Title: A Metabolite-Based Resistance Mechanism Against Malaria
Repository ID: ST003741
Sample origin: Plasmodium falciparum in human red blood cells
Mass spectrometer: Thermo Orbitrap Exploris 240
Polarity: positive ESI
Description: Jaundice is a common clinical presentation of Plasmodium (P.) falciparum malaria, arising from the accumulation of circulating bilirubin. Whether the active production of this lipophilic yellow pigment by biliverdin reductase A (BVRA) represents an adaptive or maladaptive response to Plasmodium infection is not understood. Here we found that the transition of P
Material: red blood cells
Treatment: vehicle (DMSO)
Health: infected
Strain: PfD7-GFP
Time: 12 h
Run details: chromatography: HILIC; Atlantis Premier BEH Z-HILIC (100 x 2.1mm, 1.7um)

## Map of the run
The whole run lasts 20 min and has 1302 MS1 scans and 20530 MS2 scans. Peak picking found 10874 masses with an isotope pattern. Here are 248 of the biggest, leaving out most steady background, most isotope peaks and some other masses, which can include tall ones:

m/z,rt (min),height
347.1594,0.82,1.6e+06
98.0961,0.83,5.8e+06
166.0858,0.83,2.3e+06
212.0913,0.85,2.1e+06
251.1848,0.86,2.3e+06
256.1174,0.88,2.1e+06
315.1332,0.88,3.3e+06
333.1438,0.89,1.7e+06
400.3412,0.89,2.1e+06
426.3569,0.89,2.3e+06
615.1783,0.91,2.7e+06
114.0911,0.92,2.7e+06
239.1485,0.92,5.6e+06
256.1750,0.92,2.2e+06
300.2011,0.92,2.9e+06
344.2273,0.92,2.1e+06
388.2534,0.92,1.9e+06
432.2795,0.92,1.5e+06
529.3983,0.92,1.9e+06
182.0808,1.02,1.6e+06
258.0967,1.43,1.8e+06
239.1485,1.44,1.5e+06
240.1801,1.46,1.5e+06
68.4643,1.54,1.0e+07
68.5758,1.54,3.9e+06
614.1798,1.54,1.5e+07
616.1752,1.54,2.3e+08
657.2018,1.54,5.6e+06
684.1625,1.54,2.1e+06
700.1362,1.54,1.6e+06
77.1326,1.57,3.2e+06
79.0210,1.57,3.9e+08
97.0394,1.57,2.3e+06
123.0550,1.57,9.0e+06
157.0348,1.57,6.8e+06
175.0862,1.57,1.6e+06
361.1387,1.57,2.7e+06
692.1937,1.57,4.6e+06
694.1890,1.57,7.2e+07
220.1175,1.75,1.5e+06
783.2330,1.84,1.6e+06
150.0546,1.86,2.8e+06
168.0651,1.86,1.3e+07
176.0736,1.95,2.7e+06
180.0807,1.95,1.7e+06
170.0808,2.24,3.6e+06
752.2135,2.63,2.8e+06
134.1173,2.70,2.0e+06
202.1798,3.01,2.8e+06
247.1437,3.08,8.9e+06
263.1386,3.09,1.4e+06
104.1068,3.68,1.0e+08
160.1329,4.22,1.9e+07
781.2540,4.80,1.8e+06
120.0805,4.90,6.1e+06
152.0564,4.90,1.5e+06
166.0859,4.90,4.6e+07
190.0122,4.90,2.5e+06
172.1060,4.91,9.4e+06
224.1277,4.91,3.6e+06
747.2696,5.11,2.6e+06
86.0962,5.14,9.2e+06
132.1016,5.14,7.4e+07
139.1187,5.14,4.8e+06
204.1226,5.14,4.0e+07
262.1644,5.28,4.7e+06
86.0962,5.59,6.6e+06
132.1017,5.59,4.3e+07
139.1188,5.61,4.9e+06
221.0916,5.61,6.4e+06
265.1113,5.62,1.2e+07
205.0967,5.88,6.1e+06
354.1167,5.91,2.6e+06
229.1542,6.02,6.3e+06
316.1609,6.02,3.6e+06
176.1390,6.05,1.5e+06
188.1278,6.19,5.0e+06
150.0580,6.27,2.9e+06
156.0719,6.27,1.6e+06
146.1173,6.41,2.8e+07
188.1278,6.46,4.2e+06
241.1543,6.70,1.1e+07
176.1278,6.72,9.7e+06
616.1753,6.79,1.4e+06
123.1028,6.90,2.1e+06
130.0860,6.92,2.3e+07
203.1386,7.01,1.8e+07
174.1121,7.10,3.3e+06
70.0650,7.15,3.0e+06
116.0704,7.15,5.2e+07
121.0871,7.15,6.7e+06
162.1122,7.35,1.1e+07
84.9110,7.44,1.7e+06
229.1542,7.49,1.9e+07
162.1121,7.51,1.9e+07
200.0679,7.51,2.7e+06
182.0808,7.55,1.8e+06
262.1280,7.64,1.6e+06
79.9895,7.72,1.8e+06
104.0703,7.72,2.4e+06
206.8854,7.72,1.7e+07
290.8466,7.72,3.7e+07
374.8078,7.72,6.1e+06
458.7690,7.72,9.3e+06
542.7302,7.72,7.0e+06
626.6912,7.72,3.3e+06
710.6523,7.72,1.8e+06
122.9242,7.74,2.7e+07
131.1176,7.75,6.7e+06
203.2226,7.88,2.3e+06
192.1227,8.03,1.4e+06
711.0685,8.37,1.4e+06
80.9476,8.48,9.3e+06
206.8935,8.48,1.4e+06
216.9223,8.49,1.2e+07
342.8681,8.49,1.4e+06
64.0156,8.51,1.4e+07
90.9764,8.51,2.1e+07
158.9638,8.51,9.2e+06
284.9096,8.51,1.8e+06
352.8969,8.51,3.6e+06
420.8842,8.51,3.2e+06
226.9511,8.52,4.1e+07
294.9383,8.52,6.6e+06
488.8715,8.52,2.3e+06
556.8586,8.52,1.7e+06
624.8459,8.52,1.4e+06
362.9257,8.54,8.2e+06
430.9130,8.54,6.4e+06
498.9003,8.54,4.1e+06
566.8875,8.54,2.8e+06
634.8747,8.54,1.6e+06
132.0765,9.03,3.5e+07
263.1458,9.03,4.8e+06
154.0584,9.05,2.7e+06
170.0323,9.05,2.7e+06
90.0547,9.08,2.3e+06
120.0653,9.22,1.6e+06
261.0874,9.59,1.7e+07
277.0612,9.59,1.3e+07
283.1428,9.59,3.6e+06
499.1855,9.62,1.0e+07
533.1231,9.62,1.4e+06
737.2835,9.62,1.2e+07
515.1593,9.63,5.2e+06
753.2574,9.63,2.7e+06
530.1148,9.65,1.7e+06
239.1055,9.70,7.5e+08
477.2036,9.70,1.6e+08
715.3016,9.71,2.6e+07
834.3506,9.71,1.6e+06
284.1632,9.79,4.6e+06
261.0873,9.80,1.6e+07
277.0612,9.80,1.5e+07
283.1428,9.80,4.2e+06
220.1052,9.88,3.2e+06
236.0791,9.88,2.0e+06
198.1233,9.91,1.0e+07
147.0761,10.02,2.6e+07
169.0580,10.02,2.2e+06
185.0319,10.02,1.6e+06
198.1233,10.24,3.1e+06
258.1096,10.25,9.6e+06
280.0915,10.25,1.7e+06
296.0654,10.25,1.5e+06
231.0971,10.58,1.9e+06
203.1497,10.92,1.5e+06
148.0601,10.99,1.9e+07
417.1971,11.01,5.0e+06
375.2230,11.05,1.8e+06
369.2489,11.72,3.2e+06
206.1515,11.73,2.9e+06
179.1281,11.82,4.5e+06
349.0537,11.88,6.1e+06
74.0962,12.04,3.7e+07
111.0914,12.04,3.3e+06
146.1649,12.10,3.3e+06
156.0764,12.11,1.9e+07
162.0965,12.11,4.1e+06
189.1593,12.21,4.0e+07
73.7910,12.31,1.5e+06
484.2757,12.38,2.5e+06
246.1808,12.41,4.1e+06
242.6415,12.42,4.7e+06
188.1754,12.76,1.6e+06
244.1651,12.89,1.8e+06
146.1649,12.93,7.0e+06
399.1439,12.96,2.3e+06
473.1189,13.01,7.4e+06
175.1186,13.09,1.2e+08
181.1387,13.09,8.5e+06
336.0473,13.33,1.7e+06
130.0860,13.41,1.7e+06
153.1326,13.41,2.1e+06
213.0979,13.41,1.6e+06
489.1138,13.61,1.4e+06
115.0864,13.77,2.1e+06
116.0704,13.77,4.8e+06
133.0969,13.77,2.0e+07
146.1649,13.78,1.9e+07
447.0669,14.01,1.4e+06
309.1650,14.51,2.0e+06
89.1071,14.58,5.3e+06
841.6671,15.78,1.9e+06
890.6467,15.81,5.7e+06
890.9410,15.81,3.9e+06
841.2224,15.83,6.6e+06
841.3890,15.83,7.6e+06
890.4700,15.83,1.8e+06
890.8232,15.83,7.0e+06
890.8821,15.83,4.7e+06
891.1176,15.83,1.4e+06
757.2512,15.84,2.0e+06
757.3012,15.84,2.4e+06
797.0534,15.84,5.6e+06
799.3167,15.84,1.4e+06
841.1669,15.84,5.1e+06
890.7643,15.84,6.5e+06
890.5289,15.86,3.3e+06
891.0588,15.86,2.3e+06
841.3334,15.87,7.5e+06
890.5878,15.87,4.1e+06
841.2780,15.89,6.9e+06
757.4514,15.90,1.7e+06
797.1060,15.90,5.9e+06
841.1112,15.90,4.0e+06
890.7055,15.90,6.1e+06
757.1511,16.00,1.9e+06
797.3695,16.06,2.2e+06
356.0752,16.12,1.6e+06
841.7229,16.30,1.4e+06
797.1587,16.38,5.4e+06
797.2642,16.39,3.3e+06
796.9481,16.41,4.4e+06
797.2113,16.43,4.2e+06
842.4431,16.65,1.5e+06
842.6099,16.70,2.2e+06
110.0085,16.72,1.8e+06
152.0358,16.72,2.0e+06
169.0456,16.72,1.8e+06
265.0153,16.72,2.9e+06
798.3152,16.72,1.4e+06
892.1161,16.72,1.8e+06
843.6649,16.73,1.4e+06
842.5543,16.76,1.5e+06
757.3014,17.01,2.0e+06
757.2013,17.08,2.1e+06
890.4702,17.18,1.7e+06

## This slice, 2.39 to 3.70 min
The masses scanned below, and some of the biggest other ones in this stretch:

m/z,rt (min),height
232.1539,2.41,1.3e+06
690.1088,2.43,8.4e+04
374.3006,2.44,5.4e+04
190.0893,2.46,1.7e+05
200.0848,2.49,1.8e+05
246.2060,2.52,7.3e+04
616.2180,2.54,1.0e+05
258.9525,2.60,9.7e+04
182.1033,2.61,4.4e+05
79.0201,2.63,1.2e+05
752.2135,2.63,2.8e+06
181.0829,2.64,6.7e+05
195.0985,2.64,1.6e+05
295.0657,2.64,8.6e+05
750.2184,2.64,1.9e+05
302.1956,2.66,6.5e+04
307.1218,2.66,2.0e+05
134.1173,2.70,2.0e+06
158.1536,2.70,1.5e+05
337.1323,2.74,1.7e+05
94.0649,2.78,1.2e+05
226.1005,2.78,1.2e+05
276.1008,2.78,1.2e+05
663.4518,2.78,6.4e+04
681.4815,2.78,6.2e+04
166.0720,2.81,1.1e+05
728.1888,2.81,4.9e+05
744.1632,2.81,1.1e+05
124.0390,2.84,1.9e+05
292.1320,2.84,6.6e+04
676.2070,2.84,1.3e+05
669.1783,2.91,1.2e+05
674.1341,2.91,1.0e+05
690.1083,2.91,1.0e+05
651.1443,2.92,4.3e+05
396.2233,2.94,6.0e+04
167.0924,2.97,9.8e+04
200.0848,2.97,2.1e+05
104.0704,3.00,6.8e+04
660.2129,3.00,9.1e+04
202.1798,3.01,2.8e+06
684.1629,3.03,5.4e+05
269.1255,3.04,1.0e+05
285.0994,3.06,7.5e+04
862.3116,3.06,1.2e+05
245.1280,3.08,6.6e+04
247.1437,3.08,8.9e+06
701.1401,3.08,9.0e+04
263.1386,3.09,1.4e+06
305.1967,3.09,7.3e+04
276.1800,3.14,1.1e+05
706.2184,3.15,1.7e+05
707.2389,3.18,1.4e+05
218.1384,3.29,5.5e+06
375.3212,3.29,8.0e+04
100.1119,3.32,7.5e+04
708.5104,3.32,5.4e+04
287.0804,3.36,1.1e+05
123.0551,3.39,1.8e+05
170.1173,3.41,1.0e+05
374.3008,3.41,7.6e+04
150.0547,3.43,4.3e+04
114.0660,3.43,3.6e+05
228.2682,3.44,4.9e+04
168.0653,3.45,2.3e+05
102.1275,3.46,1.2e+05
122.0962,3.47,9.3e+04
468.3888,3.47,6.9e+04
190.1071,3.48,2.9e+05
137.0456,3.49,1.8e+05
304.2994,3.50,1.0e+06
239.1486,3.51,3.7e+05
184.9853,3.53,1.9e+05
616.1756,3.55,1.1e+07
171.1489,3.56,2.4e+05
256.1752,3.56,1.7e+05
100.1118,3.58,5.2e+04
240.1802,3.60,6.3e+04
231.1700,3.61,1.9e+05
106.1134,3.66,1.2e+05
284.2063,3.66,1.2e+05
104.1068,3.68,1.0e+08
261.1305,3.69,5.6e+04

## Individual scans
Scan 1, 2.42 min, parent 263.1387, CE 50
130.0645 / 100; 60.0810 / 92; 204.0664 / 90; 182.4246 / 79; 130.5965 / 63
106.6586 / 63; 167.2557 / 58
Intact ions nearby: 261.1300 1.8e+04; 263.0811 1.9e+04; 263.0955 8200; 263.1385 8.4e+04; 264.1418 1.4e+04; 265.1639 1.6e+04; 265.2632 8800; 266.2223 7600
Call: Ion formula probably C14H19N2O3+.

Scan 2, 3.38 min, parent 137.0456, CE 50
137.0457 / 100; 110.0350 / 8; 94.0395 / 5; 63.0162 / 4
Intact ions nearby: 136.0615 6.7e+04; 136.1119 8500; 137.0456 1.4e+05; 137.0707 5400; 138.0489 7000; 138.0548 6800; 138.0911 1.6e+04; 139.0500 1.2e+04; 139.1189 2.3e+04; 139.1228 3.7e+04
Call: Likely formula C5H4N4O ([M+H]+, ion C5H5N4O+). (p = 0.86).
Chance of each structure for C5H4N4O [M+H]+:
0.37 Allopurinol, Oc1ncnc2n[nH]cc12
0.09 1,8-dihydropurin-6-one, O=c1[nH]cnc2c1=NCN=2
0.07 3a,6-dihydropyrazolo[4,3-d]pyrimidin-7-one, O=C1NC=NC2C=NN=C12
0.47 something else
Annotated peaks:
94.0395 C4H4N3+ (loss of HNCO)
110.0350 C4H4N3O+ (loss of HCN)
137.0457 precursor

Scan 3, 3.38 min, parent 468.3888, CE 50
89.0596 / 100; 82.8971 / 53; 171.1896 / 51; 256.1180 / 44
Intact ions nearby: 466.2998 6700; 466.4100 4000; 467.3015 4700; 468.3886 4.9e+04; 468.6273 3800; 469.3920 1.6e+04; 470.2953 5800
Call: Ion formula probably C24H54NO7+. A better scan would help confirm this.

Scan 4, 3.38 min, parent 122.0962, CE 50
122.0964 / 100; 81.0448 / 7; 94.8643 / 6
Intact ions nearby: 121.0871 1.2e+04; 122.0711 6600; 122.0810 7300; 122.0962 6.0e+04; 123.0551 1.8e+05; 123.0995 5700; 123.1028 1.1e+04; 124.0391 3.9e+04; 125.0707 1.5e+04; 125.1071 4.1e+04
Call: Ion formula probably C8H12N+. A better scan would help confirm this.

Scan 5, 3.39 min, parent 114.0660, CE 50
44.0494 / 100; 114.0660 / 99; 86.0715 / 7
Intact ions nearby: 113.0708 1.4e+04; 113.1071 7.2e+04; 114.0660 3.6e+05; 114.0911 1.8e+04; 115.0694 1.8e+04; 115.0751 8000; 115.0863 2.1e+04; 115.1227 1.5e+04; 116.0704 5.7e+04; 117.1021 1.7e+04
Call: [M+H]+ of C4H7N3O, probably Creatinine, CN1CC(=O)NC1=N. (p = 0.85).
Chance of each structure for C4H7N3O [M+H]+:
0.85 Creatinine, CN1CC(=O)NC1=N
0.15 something else
Annotated peaks:
44.0494 C2H6N+ (loss of C2H2N2O)
86.0715 C3H8N3+ (loss of CO)
114.0660 precursor

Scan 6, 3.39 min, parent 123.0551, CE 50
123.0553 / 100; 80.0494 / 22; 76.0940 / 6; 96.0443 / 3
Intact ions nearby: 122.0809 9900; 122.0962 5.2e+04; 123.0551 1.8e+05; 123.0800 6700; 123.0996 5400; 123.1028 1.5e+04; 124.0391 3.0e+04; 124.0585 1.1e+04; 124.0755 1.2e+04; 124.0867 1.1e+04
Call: [M+H]+ of C6H6N2O; best candidate, uncertain: Nicotinamide, NC(=O)c1cccnc1. (p = 0.51).
Chance of each structure for C6H6N2O [M+H]+:
0.51 Nicotinamide, NC(=O)c1cccnc1
0.11 Isonicotinamide, NC(=O)c1ccncc1
0.38 something else
Annotated peaks:
80.0494 C5H6N+ (loss of HNCO)
96.0443 C5H6NO+ (loss of HCN)
123.0553 precursor

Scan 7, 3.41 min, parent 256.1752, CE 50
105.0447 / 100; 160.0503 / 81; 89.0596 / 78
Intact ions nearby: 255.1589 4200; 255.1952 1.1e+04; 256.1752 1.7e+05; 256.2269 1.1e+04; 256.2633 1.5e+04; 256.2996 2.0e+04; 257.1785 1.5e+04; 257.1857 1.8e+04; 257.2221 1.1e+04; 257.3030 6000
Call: Ion formula C10H26NO6+; adduct and structure open. Another ion of the same compound would help confirm this.

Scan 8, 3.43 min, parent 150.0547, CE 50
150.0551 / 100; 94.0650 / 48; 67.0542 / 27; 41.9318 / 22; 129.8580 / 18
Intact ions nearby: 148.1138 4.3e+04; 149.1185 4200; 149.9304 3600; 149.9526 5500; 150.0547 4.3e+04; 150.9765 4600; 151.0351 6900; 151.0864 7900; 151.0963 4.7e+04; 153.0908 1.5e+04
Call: Ion formula C8H8NO2+; adduct and structure open. (p = 1.00).
Annotated peaks:
67.0542 C5H7+ (loss of C3HNO2)
94.0650 C6H8N+ (loss of C2O2)
150.0551 precursor

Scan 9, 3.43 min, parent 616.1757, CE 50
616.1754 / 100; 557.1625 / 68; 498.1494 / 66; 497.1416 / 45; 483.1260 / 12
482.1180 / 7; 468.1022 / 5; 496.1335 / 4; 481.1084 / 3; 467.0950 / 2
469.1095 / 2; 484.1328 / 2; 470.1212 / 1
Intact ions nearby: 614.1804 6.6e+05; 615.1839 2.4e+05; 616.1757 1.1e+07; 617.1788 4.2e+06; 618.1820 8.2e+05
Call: Tentative formulas, best first: C28H30N3O13+, score 0.41.

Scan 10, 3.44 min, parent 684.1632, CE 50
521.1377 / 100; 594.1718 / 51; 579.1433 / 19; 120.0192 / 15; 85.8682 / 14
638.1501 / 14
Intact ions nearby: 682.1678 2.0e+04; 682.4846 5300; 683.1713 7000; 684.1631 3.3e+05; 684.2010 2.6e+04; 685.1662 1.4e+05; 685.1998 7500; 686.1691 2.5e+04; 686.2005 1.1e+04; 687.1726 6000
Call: Likely siloxane background ion. A better scan would help confirm this. (p = 0.93)

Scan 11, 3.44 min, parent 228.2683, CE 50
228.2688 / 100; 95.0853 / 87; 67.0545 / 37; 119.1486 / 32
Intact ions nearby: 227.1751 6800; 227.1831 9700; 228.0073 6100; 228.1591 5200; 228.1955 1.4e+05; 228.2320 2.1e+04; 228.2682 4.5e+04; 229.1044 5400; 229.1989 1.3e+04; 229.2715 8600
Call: Ion formula probably C15H34N+. The spectrum may be mixed.

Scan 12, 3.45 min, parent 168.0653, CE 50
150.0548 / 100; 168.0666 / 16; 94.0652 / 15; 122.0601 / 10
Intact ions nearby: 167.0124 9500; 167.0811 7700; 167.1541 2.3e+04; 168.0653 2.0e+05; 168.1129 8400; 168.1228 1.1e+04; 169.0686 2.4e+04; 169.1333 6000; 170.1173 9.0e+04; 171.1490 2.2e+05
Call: Likely formula C8H9NO3 ([M+H]+, ion C8H10NO3+). (p = 1.00).
Chance of each structure for C8H9NO3 [M+H]+:
0.15 Pyridoxal, Cc1ncc(CO)c(C=O)c1O
0.85 something else
Annotated peaks:
94.0652 C6H8N+ (loss of C2H2O3)
122.0601 C7H8NO+ (loss of CH2O2)
150.0548 C8H8NO2+ (loss of H2O)
168.0666 precursor

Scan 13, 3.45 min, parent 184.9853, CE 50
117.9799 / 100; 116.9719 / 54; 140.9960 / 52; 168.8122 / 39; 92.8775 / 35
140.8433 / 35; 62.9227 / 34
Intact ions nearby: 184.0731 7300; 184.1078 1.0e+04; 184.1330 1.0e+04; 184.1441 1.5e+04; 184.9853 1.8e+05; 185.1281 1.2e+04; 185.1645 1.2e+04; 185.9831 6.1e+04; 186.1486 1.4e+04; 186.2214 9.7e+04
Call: Likely inorganic or metal-containing ion. (p = 0.65)

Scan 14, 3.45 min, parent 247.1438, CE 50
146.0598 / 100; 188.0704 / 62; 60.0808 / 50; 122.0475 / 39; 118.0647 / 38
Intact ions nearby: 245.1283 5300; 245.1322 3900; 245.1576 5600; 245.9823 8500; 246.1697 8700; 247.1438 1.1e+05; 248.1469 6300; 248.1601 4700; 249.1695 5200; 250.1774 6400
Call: Ion formula C14H19N2O2+; adduct and structure open. (p = 1.00).
Annotated peaks:
60.0808 C3H10N+
118.0647 C8H8N+
122.0475 C6H6N2O+•
146.0598 C9H8NO+
188.0704 C11H10NO2+ (loss of C3H9N)

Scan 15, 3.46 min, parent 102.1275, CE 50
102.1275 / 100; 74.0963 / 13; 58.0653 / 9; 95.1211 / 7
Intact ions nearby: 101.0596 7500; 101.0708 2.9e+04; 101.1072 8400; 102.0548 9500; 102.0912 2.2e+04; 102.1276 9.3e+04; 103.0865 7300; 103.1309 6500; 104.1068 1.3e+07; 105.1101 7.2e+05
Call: Likely formula C6H15N ([M+H]+, ion C6H16N+). (p = 0.83). Likely class: Organonitrogen compounds.
Chance of each structure for C6H15N [M+H]+:
0.41 Triethylamine, CCN(CC)CC
0.16 hexylamine, CCCCCCN
0.03 1,3-Dimethylbutylamine, CC(C)CC(C)N
0.40 something else
Annotated peaks:
58.0653 C3H8N+ (loss of C3H8)
74.0963 C4H12N+ (loss of C2H4)
102.1275 precursor

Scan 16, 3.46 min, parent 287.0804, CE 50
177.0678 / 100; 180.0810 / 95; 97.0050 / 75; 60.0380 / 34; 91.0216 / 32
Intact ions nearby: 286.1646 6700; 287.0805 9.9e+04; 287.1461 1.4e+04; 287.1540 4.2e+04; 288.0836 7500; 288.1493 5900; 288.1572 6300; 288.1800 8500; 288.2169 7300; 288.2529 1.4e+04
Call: [M+H]+ of C9H20O6P2; best candidate, uncertain: CCC1(COP(C)(=O)OC)COP(C)(=O)OC1. A better scan would help confirm this. (p = 0.51).
Chance of each structure for C9H20O6P2 [M+H]+:
0.51 CCC1(COP(C)(=O)OC)COP(C)(=O)OC1
0.49 something else
Annotated peaks:
97.0050 CH6O3P+
177.0678 C7H14O3P+

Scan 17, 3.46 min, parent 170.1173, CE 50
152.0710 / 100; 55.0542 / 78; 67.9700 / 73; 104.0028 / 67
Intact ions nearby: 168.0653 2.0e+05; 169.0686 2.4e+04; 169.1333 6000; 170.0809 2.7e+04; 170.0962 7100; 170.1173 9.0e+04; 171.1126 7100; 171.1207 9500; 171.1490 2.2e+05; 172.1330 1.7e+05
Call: Ion formula C9H16NO2+; adduct and structure open. Much of the strong signal is not assigned to this ion.

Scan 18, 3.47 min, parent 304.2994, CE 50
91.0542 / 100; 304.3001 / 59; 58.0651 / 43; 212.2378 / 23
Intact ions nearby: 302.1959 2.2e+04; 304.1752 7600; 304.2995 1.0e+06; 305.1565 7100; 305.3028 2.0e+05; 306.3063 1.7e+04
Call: Benzododecinium, CCCCCCCCCCCC[N+](C)(C)Cc1ccccc1 or a close isomer (C21H38N, [M]+). (p = 0.97).
Annotated peaks:
58.0651 C3H8N+
91.0542 C7H7+
212.2378 C14H30N+ (loss of C7H8)
304.3001 precursor

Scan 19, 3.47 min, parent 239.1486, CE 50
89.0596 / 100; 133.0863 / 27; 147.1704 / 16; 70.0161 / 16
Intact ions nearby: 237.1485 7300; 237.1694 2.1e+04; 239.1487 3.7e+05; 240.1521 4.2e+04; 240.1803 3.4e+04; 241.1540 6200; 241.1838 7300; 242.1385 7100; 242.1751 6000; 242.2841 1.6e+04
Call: [M+H]+ of C10H22O6; best candidate, uncertain: pentaethylene glycol, OCCOCCOCCOCCOCCO. (p = 0.65).
Chance of each structure for C10H22O6 [M+H]+:
0.65 pentaethylene glycol, OCCOCCOCCOCCOCCO
0.35 something else
Annotated peaks:
89.0596 C4H9O2+
133.0863 C6H13O3+

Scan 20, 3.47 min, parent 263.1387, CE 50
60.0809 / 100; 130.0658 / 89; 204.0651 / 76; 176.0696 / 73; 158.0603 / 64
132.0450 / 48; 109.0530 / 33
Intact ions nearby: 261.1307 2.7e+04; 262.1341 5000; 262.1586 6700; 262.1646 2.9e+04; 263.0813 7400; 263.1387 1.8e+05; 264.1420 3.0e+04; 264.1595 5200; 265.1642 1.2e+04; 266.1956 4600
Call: Ion formula C14H19N2O3+; adduct and structure open. (p = 1.00).
Annotated peaks:
60.0809 C3H10N+
109.0530 C6H7NO+•
130.0658 C9H8N+
132.0450 C8H6NO+
158.0603 C10H8NO+
176.0696 C10H10NO2+ (loss of C4H9NO)
204.0651 C11H10NO3+ (loss of C3H9N)

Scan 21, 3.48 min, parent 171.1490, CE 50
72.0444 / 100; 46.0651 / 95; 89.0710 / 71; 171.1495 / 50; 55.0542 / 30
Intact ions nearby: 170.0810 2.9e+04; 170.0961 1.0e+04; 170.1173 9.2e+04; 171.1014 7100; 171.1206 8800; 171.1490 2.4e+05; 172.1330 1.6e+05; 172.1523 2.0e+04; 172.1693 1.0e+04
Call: Best structure, with high confidence: 3-Cyclohexyl-1,1-dimethylurea, CN(C)C(=O)NC1CCCCC1 (C9H18N2O, [M+H]+). (p = 0.92).
Chance of each structure for C9H18N2O [M+H]+:
0.92 3-Cyclohexyl-1,1-dimethylurea, CN(C)C(=O)NC1CCCCC1
0.08 something else
Annotated peaks:
46.0651 C2H8N+
55.0542 C4H7+
72.0444 C3H6NO+ (loss of C6H13N)
89.0710 C3H9N2O+ (loss of C6H10)
171.1495 precursor

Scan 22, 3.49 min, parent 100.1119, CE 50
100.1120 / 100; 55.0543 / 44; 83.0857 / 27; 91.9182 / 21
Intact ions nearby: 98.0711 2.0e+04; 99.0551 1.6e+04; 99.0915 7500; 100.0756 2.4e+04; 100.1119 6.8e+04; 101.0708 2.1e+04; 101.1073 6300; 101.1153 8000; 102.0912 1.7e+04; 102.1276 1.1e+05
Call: Ion formula C6H14N+; adduct and structure open. (p = 1.00).
Annotated peaks:
55.0543 C4H7+ (loss of C2H7N)
83.0857 C6H11+ (loss of NH3)
100.1120 precursor

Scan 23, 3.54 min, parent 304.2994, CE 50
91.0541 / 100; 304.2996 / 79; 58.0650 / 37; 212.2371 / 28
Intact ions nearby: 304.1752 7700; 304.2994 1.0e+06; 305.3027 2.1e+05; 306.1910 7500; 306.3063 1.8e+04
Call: Benzododecinium, CCCCCCCCCCCC[N+](C)(C)Cc1ccccc1 or a close isomer (C21H38N, [M]+). (p = 0.97).
Annotated peaks:
58.0650 C3H8N+
91.0541 C7H7+
212.2371 C14H30N+ (loss of C7H8)
304.2996 precursor

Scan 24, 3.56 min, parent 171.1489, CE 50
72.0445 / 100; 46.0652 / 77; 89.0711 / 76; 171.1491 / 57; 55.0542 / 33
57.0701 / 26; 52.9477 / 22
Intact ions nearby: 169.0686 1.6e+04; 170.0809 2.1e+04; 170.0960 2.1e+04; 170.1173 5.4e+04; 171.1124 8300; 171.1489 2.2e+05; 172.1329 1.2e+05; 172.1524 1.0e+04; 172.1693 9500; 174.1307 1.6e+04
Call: Best structure, with high confidence: 3-Cyclohexyl-1,1-dimethylurea, CN(C)C(=O)NC1CCCCC1 (C9H18N2O, [M+H]+). (p = 0.90). Likely class: Organic carbonic acids and derivatives.
Chance of each structure for C9H18N2O [M+H]+:
0.90 3-Cyclohexyl-1,1-dimethylurea, CN(C)C(=O)NC1CCCCC1
0.10 something else
Annotated peaks:
46.0652 C2H8N+
55.0542 C4H7+
57.0701 C4H9+
72.0445 C3H6NO+ (loss of C6H13N)
89.0711 C3H9N2O+ (loss of C6H10)
171.1491 precursor

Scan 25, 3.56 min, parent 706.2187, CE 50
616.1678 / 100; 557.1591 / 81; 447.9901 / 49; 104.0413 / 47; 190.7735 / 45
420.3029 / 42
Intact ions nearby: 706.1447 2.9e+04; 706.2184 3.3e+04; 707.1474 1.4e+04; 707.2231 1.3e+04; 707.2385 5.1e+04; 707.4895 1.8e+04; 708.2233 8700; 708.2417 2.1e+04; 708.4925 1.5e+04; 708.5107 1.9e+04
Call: Formula only (level 4): C33H39BrF3N5O4, [M+H]+.
Annotated peaks:
447.9901 C19H10BrF3N3O2+

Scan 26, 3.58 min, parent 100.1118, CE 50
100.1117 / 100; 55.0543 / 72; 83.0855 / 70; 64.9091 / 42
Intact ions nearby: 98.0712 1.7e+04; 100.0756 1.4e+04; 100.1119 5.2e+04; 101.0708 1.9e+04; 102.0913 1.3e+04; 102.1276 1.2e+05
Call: Ion formula C6H14N+; adduct and structure open. (p = 1.00).
Annotated peaks:
55.0543 C4H7+ (loss of C2H7N)
83.0855 C6H11+ (loss of NH3)
100.1117 precursor

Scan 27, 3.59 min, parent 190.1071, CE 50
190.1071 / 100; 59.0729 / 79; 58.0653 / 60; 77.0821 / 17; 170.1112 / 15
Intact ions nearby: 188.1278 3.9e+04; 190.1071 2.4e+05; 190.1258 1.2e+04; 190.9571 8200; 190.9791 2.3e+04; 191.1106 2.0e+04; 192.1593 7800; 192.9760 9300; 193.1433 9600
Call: Ion formula C8H16NO4+; adduct and structure open. (p = 0.97).
Annotated peaks:
58.0653 C3H8N+
190.1071 precursor

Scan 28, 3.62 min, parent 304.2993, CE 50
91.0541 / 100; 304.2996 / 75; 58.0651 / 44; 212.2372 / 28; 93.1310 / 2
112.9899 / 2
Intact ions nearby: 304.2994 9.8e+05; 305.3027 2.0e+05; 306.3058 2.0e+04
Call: Ion formula C21H38N+; adduct and structure open. (p = 1.00). Likely class: Benzene and substituted derivatives.
Annotated peaks:
58.0651 C3H8N+
91.0541 C7H7+
212.2372 C14H30N+ (loss of C7H8)
304.2996 precursor

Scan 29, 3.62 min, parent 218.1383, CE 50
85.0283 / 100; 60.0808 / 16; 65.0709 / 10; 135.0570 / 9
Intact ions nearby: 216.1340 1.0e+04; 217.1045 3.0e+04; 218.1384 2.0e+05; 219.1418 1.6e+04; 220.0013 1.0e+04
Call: Ion formula C10H20NO4+; adduct and structure open. (p = 1.00).
Annotated peaks:
60.0808 C3H10N+
85.0283 C4H5O2+

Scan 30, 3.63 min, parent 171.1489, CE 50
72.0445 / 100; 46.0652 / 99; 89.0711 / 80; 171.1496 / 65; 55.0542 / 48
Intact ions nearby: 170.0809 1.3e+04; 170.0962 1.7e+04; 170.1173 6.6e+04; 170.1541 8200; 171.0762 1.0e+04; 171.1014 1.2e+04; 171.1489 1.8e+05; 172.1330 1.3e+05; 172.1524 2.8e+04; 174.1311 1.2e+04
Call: Best structure, with high confidence: 3-Cyclohexyl-1,1-dimethylurea, CN(C)C(=O)NC1CCCCC1 (C9H18N2O, [M+H]+). (p = 0.92).
Chance of each structure for C9H18N2O [M+H]+:
0.92 3-Cyclohexyl-1,1-dimethylurea, CN(C)C(=O)NC1CCCCC1
0.08 something else
Annotated peaks:
46.0652 C2H8N+
55.0542 C4H7+
72.0445 C3H6NO+ (loss of C6H13N)
89.0711 C3H9N2O+ (loss of C6H10)
171.1496 precursor

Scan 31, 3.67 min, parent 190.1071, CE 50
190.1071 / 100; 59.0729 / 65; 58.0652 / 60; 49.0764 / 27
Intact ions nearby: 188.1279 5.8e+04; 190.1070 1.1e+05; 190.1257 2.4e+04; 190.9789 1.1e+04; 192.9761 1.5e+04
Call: Ion formula C8H16NO4+; adduct and structure open. (p = 0.97).
Annotated peaks:
58.0652 C3H8N+
190.1071 precursor

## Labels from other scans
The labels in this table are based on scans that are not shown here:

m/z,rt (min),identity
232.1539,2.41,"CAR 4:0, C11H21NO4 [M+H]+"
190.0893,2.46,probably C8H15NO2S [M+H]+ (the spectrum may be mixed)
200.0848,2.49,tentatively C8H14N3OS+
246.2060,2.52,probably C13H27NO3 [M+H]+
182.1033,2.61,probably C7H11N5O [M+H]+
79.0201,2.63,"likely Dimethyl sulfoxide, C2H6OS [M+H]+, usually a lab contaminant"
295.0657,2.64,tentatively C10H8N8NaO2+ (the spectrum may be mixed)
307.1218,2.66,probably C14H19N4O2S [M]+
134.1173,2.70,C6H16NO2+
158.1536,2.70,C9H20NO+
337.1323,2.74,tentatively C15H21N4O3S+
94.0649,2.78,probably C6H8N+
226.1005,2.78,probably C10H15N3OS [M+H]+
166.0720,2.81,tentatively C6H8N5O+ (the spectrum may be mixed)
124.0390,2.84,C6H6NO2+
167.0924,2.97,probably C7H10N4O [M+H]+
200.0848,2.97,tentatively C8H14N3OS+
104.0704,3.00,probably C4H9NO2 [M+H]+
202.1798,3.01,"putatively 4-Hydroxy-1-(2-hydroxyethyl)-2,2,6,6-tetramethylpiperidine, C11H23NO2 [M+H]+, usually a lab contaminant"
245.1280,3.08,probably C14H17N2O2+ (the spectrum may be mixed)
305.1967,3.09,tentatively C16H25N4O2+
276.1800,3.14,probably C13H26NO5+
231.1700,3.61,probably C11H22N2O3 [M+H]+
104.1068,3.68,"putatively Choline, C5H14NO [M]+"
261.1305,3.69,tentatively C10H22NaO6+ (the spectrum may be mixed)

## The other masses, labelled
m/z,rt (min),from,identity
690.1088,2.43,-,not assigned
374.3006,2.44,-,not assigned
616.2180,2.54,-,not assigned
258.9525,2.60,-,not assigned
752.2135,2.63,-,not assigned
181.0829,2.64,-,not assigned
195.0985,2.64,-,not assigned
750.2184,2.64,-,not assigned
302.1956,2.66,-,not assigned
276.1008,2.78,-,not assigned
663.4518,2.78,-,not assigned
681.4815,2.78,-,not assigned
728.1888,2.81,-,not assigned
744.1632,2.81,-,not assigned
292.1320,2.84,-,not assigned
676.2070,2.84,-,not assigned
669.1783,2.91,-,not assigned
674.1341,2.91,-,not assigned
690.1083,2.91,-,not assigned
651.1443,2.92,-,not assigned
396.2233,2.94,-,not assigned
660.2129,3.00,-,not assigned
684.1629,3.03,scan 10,probably a siloxane background ion
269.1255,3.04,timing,probably [M+Na]+ of the molecule that gives 247.1437 (C14H18N2O2)
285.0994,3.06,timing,probably [M+K]+ of the molecule that gives 247.1437 (C14H18N2O2)
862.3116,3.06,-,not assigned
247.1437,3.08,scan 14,"C14H19N2O2+, which with 269.1255 and 285.0994 fits [M+H]+ of C14H18N2O2"
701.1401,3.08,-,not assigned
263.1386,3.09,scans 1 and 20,tentatively C14H19N2O3+
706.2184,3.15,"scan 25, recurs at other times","probably C33H39BrF3N5O4 [M+H]+ (perhaps background, or a peak's tail)"
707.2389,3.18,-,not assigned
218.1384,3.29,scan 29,C10H20NO4+
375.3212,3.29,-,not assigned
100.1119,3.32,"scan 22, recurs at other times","C6H14N+ (perhaps background, or a peak's tail)"
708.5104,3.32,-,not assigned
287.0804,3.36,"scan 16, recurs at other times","tentatively CCC1(COP(C)(=O)OC)COP(C)(=O)OC1, C9H20O6P2 [M+H]+, usually a lab contaminant (perhaps background, or a peak's tail)"
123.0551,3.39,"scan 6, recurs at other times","tentatively Nicotinamide, C6H6N2O [M+H]+ (perhaps background, or a peak's tail)"
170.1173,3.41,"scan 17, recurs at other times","probably C9H16NO2+ (the spectrum may be mixed) (perhaps background, or a peak's tail)"
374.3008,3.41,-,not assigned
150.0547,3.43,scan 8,C8H8NO2+
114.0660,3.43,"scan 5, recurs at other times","likely Creatinine, C4H7N3O [M+H]+ (perhaps background, or a peak's tail)"
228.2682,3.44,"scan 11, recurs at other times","tentatively C15H34N+ (the spectrum may be mixed) (perhaps background, or a peak's tail)"
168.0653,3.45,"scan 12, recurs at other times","probably C8H9NO3 [M+H]+ (perhaps background, or a peak's tail)"
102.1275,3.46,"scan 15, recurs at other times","probably C6H15N [M+H]+ (perhaps background, or a peak's tail)"
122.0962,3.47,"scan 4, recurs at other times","tentatively C8H12N+ (perhaps background, or a peak's tail)"
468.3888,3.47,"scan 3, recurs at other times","tentatively C24H54NO7+ (perhaps background, or a peak's tail)"
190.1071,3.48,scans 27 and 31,C8H16NO4+
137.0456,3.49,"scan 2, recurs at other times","probably C5H4N4O [M+H]+ (perhaps background, or a peak's tail)"
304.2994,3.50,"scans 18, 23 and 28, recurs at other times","Benzododecinium or an isomer, C21H38N [M]+, usually a lab contaminant (perhaps background, or a peak's tail)"
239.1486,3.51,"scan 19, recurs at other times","tentatively pentaethylene glycol, C10H22O6 [M+H]+, usually a lab contaminant (perhaps background, or a peak's tail)"
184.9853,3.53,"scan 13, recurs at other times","probably an inorganic or metal-containing ion (perhaps background, or a peak's tail)"
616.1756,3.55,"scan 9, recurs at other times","not assigned (perhaps background, or a peak's tail)"
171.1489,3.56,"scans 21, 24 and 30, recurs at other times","3-Cyclohexyl-1,1-dimethylurea, C9H18N2O [M+H]+ (perhaps background, or a peak's tail)"
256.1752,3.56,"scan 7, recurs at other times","probably C10H26NO6+ (perhaps background, or a peak's tail)"
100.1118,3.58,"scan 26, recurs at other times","C6H14N+ (perhaps background, or a peak's tail)"
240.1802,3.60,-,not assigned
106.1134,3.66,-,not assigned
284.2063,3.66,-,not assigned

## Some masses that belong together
- At 3.08 min, 3 masses probably come from one molecule, C14H18N2O2: 247.1437 [M+H]+, 269.1255 [M+Na]+ and 285.0994 [M+K]+.